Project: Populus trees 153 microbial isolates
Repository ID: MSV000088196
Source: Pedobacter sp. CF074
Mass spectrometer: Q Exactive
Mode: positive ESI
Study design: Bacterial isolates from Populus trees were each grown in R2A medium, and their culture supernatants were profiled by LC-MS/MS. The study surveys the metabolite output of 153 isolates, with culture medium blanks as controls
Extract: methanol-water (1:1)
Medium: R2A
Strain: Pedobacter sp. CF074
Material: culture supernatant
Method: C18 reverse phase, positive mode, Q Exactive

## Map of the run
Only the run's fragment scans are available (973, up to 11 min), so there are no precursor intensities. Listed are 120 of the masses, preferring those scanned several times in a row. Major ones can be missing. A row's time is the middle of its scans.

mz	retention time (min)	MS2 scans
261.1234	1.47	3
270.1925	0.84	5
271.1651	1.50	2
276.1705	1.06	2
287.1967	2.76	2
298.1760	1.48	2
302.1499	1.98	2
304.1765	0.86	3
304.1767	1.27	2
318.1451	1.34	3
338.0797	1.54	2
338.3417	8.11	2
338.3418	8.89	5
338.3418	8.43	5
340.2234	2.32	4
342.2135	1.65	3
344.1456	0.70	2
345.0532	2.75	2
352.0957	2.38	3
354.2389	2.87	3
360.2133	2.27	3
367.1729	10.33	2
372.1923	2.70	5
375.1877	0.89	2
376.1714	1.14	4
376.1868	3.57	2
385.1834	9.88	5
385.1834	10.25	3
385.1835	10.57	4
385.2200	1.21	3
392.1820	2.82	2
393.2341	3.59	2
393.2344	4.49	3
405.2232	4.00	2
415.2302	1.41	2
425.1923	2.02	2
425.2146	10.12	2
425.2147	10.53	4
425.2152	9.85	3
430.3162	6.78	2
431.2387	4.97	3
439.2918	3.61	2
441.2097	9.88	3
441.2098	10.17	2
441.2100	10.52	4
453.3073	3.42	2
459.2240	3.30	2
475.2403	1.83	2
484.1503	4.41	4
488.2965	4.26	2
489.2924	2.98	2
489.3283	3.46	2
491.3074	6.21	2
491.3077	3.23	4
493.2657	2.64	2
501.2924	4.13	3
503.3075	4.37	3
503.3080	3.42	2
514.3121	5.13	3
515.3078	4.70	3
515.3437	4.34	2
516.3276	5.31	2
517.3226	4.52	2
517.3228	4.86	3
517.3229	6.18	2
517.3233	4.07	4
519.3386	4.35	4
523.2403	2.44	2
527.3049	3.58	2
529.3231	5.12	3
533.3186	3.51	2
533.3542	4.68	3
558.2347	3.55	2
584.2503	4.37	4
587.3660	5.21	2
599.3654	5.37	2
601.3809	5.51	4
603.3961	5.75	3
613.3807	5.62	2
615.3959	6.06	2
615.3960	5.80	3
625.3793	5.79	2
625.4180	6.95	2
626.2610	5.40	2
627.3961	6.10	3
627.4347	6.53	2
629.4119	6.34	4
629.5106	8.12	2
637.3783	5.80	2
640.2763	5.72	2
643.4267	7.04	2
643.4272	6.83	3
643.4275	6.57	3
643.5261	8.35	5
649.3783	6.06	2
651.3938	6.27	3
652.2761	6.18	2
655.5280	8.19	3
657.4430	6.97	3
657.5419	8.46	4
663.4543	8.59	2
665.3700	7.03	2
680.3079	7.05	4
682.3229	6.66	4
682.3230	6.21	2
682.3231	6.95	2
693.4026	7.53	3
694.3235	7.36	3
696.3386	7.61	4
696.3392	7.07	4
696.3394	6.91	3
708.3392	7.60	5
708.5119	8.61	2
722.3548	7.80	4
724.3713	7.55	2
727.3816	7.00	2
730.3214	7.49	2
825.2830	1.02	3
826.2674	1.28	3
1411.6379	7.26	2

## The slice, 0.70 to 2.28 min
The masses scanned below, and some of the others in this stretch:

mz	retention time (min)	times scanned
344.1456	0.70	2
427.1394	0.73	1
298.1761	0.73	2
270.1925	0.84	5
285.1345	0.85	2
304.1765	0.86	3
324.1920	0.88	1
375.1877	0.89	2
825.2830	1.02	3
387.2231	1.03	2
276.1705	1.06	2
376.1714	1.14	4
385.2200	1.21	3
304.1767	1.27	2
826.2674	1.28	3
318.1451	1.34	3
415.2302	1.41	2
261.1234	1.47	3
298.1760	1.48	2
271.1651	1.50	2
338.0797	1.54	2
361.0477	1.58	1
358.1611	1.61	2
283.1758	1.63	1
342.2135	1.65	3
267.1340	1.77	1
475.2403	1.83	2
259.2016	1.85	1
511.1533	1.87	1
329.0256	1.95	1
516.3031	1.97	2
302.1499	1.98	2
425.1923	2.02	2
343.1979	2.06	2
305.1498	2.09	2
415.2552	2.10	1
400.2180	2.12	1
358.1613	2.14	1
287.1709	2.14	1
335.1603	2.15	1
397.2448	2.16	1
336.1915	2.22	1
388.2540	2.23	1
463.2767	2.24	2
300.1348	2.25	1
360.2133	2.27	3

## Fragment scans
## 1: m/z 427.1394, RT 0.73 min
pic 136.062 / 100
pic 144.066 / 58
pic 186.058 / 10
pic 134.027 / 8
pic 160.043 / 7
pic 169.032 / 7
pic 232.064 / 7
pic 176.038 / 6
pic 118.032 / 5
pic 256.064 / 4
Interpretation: C16H23N6O6S+; most likely C16H22N6O6S as [M+H]+. No structure assigned. Likely class: 5'-deoxyribonucleosides.
Candidates for C16H22N6O6S [M+H]+, with the chance of each: CC(=O)NC(CCSCC1OC(n2cnc3c(N)ncnc32)C(O)C1O)C(=O)O (in silico), p=0.21; none of these, p=0.79
Fragment ions: 118.032 = C4H8NOS+; 134.027 = C4H8NO2S+; 136.062 = C5H6N5+; 144.066 = C6H10NO3+; 160.043 = C6H10NO2S+; 169.032 = C8H9O2S+; 176.038 = C6H10NO3S+; 186.058 = C8H12NO2S+; 232.064 = C9H14NO4S+; 256.064 = C11H14NO4S+

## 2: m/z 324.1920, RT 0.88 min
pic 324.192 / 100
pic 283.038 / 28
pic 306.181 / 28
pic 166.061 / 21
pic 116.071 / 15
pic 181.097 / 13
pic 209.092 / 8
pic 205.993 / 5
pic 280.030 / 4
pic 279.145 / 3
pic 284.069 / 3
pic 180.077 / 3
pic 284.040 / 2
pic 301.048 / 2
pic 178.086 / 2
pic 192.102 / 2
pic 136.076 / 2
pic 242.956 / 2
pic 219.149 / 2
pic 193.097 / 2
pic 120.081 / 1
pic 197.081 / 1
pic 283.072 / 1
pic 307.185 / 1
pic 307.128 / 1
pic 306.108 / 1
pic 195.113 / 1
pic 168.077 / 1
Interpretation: Neutral losses: H2O to 306.181. Small ions: 136.076 C8H10NO+, 116.071 C5H10NO2+. No confident formula. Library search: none.

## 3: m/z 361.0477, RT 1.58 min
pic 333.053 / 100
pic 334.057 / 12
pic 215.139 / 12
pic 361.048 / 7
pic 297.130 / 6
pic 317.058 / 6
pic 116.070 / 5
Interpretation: Neutral losses: CO to 333.053. Small ions: 116.070 C5H10NO2+. No confident formula. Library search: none.

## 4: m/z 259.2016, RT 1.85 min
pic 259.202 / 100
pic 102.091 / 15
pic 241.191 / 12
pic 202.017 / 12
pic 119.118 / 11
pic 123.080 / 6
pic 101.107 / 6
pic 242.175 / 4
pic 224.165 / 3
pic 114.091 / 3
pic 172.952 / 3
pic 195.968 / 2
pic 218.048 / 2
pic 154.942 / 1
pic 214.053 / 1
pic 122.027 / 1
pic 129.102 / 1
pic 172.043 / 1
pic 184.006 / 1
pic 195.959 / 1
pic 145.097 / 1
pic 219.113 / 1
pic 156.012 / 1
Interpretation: The ion is C13H27N2O3+.
Fragment ions: 101.107 = C5H13N2+; 102.091 = C5H12NO+; 114.091 = C6H12NO+; 119.118 = C5H15N2O+; 123.080 = C8H11O+; 129.102 = C6H13N2O+; 145.097 = C6H13N2O2+; 224.165 = C13H22NO2+ (H2O + NH3 lost); 241.191 = C13H25N2O2+ (H2O lost); 242.175 = C13H24NO3+ (NH3 lost); 259.202 = precursor

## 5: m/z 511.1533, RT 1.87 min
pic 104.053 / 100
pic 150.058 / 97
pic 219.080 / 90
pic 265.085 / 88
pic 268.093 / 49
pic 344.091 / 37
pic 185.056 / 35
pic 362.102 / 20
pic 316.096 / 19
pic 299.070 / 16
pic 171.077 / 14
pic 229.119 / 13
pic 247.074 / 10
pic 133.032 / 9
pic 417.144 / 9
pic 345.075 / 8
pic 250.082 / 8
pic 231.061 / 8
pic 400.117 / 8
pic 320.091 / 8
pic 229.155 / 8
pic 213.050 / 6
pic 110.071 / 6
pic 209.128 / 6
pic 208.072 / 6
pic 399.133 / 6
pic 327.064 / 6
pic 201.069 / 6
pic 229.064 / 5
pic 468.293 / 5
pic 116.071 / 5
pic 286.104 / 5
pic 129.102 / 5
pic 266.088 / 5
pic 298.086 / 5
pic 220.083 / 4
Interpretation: Tentative composition C18H31N4O9S2+.
Fragment ions: 104.053 = C4H10NS+; 110.071 = C5H8N3+; 116.071 = C5H10NO2+; 129.102 = C6H13N2O+; 133.032 = C5H9O2S+; 150.058 = C5H12NO2S+; 171.077 = C7H11N2O3+; 185.056 = C7H9N2O4+; 208.072 = C9H10N3O3+; 209.128 = C11H17N2O2+; 213.050 = C8H9N2O5+; 229.119 = C10H17N2O4+; 229.155 = C11H21N2O3+; 247.074 = C9H15N2O4S+; 250.082 = C11H12N3O4+; 298.086 = C12H16N3O4S+; 299.070 = C12H15N2O5S+; 316.096 = C12H18N3O5S+; 320.091 = C11H18N3O6S+; 327.064 = C13H15N2O6S+; 344.091 = C13H18N3O6S+; 345.075 = C13H17N2O7S+; 362.102 = C13H20N3O7S+; 399.133 = C16H23N4O6S+; 400.117 = C16H22N3O7S+; 417.144 = C16H25N4O7S+ (C2H6O2S lost)

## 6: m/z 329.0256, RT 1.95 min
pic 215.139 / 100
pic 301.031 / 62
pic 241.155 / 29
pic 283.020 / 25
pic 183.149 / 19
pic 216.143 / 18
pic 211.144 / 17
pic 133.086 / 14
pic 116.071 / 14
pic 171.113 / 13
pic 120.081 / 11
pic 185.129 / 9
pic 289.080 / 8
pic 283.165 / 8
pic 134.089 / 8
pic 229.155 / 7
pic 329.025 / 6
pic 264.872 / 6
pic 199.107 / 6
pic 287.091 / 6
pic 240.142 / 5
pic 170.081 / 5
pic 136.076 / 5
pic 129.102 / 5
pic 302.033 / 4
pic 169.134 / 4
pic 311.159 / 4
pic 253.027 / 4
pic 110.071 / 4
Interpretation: Neutral losses: CO to 301.031, CH2O2 to 283.020. Small ions: 133.086 C6H13O3+, 120.081 C8H10N+, 116.071 C5H10NO2+. No confident formula. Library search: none.

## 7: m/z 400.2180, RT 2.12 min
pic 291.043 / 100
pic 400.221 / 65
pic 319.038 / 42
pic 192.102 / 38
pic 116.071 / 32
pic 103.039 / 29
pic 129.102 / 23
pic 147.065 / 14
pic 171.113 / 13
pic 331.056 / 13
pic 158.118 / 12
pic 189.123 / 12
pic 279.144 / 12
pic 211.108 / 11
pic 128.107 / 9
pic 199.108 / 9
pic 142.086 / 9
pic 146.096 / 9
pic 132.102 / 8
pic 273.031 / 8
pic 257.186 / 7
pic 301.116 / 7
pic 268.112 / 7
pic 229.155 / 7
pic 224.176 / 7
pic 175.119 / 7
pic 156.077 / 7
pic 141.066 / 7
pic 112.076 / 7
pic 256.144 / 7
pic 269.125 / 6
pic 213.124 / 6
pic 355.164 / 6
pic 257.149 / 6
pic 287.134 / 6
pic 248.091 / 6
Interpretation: Small ions: 171.113 C8H15N2O2+, 158.118 C8H16NO2+, 156.077 C6H10N3O2+, 147.065 C6H11O4+, 146.096 C10H12N+, 142.086 C7H12NO2+, 141.066 C6H9N2O2+, 132.102 C6H14NO2+, 129.102 C6H13N2O+, 128.107 C7H14NO+, 116.071 C5H10NO2+, 112.076 C6H10NO+, 103.039 C4H7O3+. No confident formula. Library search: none.

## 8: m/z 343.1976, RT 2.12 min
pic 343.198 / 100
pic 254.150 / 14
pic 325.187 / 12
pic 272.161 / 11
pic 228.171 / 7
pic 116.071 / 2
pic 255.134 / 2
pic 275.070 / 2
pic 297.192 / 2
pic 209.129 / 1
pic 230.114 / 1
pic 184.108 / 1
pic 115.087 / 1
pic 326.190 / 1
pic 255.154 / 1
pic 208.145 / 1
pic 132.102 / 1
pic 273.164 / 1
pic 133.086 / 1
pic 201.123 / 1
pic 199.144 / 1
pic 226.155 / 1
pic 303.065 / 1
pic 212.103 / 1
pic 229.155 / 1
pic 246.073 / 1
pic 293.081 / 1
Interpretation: Tentative composition C15H27N4O5+.
Fragment ions: 115.087 = C5H11N2O+; 116.071 = C5H10NO2+; 132.102 = C6H14NO2+; 133.086 = C6H13O3+; 184.108 = C8H14N3O2+; 199.144 = C10H19N2O2+; 201.123 = C9H17N2O3+; 208.145 = C11H18N3O+; 209.129 = C11H17N2O2+; 212.103 = C9H14N3O3+; 226.155 = C11H20N3O2+; 228.171 = C11H22N3O2+; 229.155 = C11H21N2O3+; 230.114 = C9H16N3O4+; 254.150 = C12H20N3O3+ (C3H7NO2 lost); 255.134 = C12H19N2O4+ (C3H8N2O lost); 272.161 = C12H22N3O4+ (C3H5NO lost); 297.192 = C14H25N4O3+ (CH2O2 lost); 325.187 = C15H25N4O4+ (H2O lost); 343.198 = precursor

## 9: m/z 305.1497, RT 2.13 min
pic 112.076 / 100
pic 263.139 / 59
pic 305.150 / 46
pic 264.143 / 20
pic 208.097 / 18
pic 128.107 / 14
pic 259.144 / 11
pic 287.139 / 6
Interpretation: The ion is C16H21N2O4+. Likely class: Carboxylic acids and derivatives.
Fragment ions: 112.076 = C6H10NO+; 128.107 = C7H14NO+; 208.097 = C11H14NO3+ (C5H7NO lost); 259.144 = C15H19N2O2+ (CH2O2 lost); 263.139 = C14H19N2O3+ (C2H2O lost); 287.139 = C16H19N2O3+ (H2O lost); 305.150 = precursor

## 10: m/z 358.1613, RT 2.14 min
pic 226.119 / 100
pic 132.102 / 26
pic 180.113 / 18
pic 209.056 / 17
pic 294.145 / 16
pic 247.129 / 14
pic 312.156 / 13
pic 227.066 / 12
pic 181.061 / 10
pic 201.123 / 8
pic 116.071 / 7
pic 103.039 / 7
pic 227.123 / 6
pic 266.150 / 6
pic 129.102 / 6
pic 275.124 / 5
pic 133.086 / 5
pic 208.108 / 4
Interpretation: C15H24N3O7+; most likely C15H23N3O7 as [M+H]+. No structure assigned.
Fragment ions: 103.039 = C4H7O3+; 116.071 = C5H10NO2+; 129.102 = C6H13N2O+; 132.102 = C6H14NO2+; 133.086 = C6H13O3+; 180.113 = C9H14N3O+; 181.061 = C8H9N2O3+; 201.123 = C9H17N2O3+; 208.108 = C10H14N3O2+; 209.056 = C9H9N2O4+; 226.119 = C10H16N3O3+; 227.066 = C9H11N2O5+; 247.129 = C10H19N2O5+; 266.150 = C13H20N3O3+ (C2H4O4 lost); 275.124 = C11H19N2O6+ (C4H5NO lost); 294.145 = C14H20N3O4+ (CH2O2 + H2O lost); 312.156 = C14H22N3O5+ (CH2O2 lost)

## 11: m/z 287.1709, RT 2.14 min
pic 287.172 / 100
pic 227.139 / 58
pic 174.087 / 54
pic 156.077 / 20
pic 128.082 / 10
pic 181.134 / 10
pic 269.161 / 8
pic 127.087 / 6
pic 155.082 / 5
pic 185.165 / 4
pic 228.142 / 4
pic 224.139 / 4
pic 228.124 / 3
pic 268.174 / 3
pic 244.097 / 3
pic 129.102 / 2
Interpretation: C12H23N4O4+; most likely C12H22N4O4 as [M+H]+. No structure assigned. Likely class: Carboxylic acids and derivatives.
Fragment ions: 127.087 = C6H11N2O+; 128.082 = C5H10N3O+; 129.102 = C6H13N2O+; 155.082 = C7H11N2O2+; 156.077 = C6H10N3O2+; 174.087 = C6H12N3O3+; 181.134 = C10H17N2O+; 185.165 = C10H21N2O+; 224.139 = C11H18N3O2+ (CH5NO2 lost); 227.139 = C11H19N2O3+ (CH4N2O lost); 228.124 = C11H18NO4+ (CH5N3 lost); 269.161 = C12H21N4O3+ (H2O lost); 287.172 = precursor

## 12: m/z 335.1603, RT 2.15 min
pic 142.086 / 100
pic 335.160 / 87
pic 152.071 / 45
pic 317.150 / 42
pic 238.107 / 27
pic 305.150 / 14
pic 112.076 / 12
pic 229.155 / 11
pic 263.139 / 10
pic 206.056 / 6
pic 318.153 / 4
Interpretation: C17H23N2O5+; most likely C17H22N2O5 as [M+H]+. No structure assigned. Likely class: Carboxylic acids and derivatives.
Fragment ions: 112.076 = C6H10NO+; 142.086 = C7H12NO2+; 152.071 = C8H10NO2+; 238.107 = C12H16NO4+ (C5H7NO lost); 263.139 = C14H19N2O3+ (C3H4O2 lost); 305.150 = C16H21N2O4+ (CH2O lost); 317.150 = C17H21N2O4+ (H2O lost); 335.160 = precursor

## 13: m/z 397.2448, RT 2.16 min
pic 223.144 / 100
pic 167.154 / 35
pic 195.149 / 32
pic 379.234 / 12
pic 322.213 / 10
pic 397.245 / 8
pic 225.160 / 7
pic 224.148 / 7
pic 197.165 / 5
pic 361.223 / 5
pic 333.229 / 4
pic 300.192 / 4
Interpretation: C19H33N4O5+; most likely C19H32N4O5 as [M+H]+. No structure assigned. Likely class: Carboxylic acids and derivatives.
Fragment ions: 167.154 = C10H19N2+; 195.149 = C11H19N2O+; 197.165 = C11H21N2O+; 223.144 = C12H19N2O2+; 225.160 = C12H21N2O2+; 300.192 = C14H26N3O4+ (C5H7NO lost); 322.213 = C17H28N3O3+ (C2H5NO2 lost); 333.229 = C18H29N4O2+ (CH2O2 + H2O lost); 361.223 = C19H29N4O3+ (2 H2O lost); 379.234 = C19H31N4O4+ (H2O lost); 397.245 = precursor

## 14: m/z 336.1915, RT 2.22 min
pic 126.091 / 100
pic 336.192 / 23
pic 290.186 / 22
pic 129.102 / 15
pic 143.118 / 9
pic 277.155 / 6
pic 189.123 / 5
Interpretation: C17H26N3O4+; most likely C17H25N3O4 as [M+H]+. No structure assigned. Likely class: Carboxylic acids and derivatives.
Candidates for C17H25N3O4 [M+H]+, with the chance of each: CC(=O)NCCCCC(N)C(=O)NC(Cc1ccccc1)C(=O)O (in silico), p=0.17; none of these, p=0.83
Fragment ions: 126.091 = C7H12NO+; 129.102 = C6H13N2O+; 143.118 = C7H15N2O+; 189.123 = C8H17N2O3+; 277.155 = C15H21N2O3+ (C2H5NO lost); 290.186 = C16H24N3O2+ (CH2O2 lost); 336.192 = precursor

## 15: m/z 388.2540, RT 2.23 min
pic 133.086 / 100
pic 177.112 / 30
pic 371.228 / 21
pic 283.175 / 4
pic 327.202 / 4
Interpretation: Octaethylene glycol, OCCOCCOCCOCCOCCOCCOCCOCCO; C16H34O9, [M+NH4]+. No standard was run. Likely class: Organooxygen compounds.
Candidates for C16H34O9 [M+NH4]+, with the chance of each: Octaethylene glycol, OCCOCCOCCOCCOCCOCCOCCOCCO, p=0.92; none of these, p=0.08
Fragment ions: 133.086 = C6H13O3+ (piece *CCOCCOCCO); 177.112 = C8H17O4+ (piece *CCOCCOCCOCCO); 283.175 = C12H27O7+ (piece *OCCOCCOCCOCCOCCOCCO); 327.202 = C14H31O8+ (piece *OCCOCCOCCOCCOCCOCCOCCO); 371.228 = C16H35O9+ (NH3 lost)

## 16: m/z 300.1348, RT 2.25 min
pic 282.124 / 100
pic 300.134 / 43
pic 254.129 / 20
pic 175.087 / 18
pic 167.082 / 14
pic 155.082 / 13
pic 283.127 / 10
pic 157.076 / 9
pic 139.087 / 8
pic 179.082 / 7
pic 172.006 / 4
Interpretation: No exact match. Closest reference: a known compound, CC(C)CC1NC(=O)C2CC3(O)c4ccccc4NC3N2C1=O ([M+H]+ 316.1656), shifted by -16.0313 (-CH4). 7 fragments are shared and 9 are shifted. Formula C16H17N3O3, [M+H]+. The scaffold is a hypothesis.
Fragment ions: 139.087 = C7H11N2O+; 155.082 = C7H11N2O2+; 157.076 = C10H9N2+; 167.082 = C8H11N2O2+; 175.087 = C10H11N2O+; 179.082 = C9H11N2O2+; 254.129 = C15H16N3O+ (CH2O2 lost); 282.124 = C16H16N3O2+ (H2O lost); 300.134 = precursor

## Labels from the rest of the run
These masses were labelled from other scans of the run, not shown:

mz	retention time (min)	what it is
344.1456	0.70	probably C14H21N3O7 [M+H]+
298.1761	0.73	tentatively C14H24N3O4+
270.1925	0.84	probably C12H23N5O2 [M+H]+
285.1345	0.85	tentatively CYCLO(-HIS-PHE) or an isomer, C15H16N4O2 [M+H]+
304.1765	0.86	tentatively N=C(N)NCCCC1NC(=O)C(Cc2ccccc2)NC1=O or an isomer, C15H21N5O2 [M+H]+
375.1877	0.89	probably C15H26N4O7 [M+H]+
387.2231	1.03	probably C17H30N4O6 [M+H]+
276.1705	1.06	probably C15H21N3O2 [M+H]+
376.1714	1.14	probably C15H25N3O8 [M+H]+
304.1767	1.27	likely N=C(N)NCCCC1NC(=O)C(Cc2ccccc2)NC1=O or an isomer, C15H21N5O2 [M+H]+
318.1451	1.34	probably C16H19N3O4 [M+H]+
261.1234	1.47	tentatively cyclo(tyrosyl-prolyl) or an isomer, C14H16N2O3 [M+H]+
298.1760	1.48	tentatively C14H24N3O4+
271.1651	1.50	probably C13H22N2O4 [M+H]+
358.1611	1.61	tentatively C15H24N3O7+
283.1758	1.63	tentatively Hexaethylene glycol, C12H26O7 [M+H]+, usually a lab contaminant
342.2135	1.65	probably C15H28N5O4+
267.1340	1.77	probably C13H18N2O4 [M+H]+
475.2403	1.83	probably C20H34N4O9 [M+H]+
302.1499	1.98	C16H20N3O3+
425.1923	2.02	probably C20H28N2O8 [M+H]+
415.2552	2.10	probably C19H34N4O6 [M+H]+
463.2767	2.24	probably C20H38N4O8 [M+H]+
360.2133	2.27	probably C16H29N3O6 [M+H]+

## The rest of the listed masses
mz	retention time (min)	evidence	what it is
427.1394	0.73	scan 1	probably C16H22N6O6S [M+H]+
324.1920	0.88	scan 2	unknown
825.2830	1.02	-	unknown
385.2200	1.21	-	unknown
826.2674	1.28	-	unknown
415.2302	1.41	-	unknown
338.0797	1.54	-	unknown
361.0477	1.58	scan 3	unknown
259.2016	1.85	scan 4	C13H27N2O3+
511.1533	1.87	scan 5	tentatively C18H31N4O9S2+
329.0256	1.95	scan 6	unknown
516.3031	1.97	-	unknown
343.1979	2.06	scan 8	tentatively C15H27N4O5+
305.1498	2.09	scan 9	C16H21N2O4+
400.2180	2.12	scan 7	unknown
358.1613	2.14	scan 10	probably C15H23N3O7 [M+H]+
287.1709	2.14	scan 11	probably C12H22N4O4 [M+H]+
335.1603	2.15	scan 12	probably C17H22N2O5 [M+H]+
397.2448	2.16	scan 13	probably C19H32N4O5 [M+H]+
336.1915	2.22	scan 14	probably C17H25N3O4 [M+H]+
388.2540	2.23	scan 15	Octaethylene glycol, C16H34O9 [M+NH4]+, usually a lab contaminant
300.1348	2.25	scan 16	probably C16H17N3O3 [M+H]+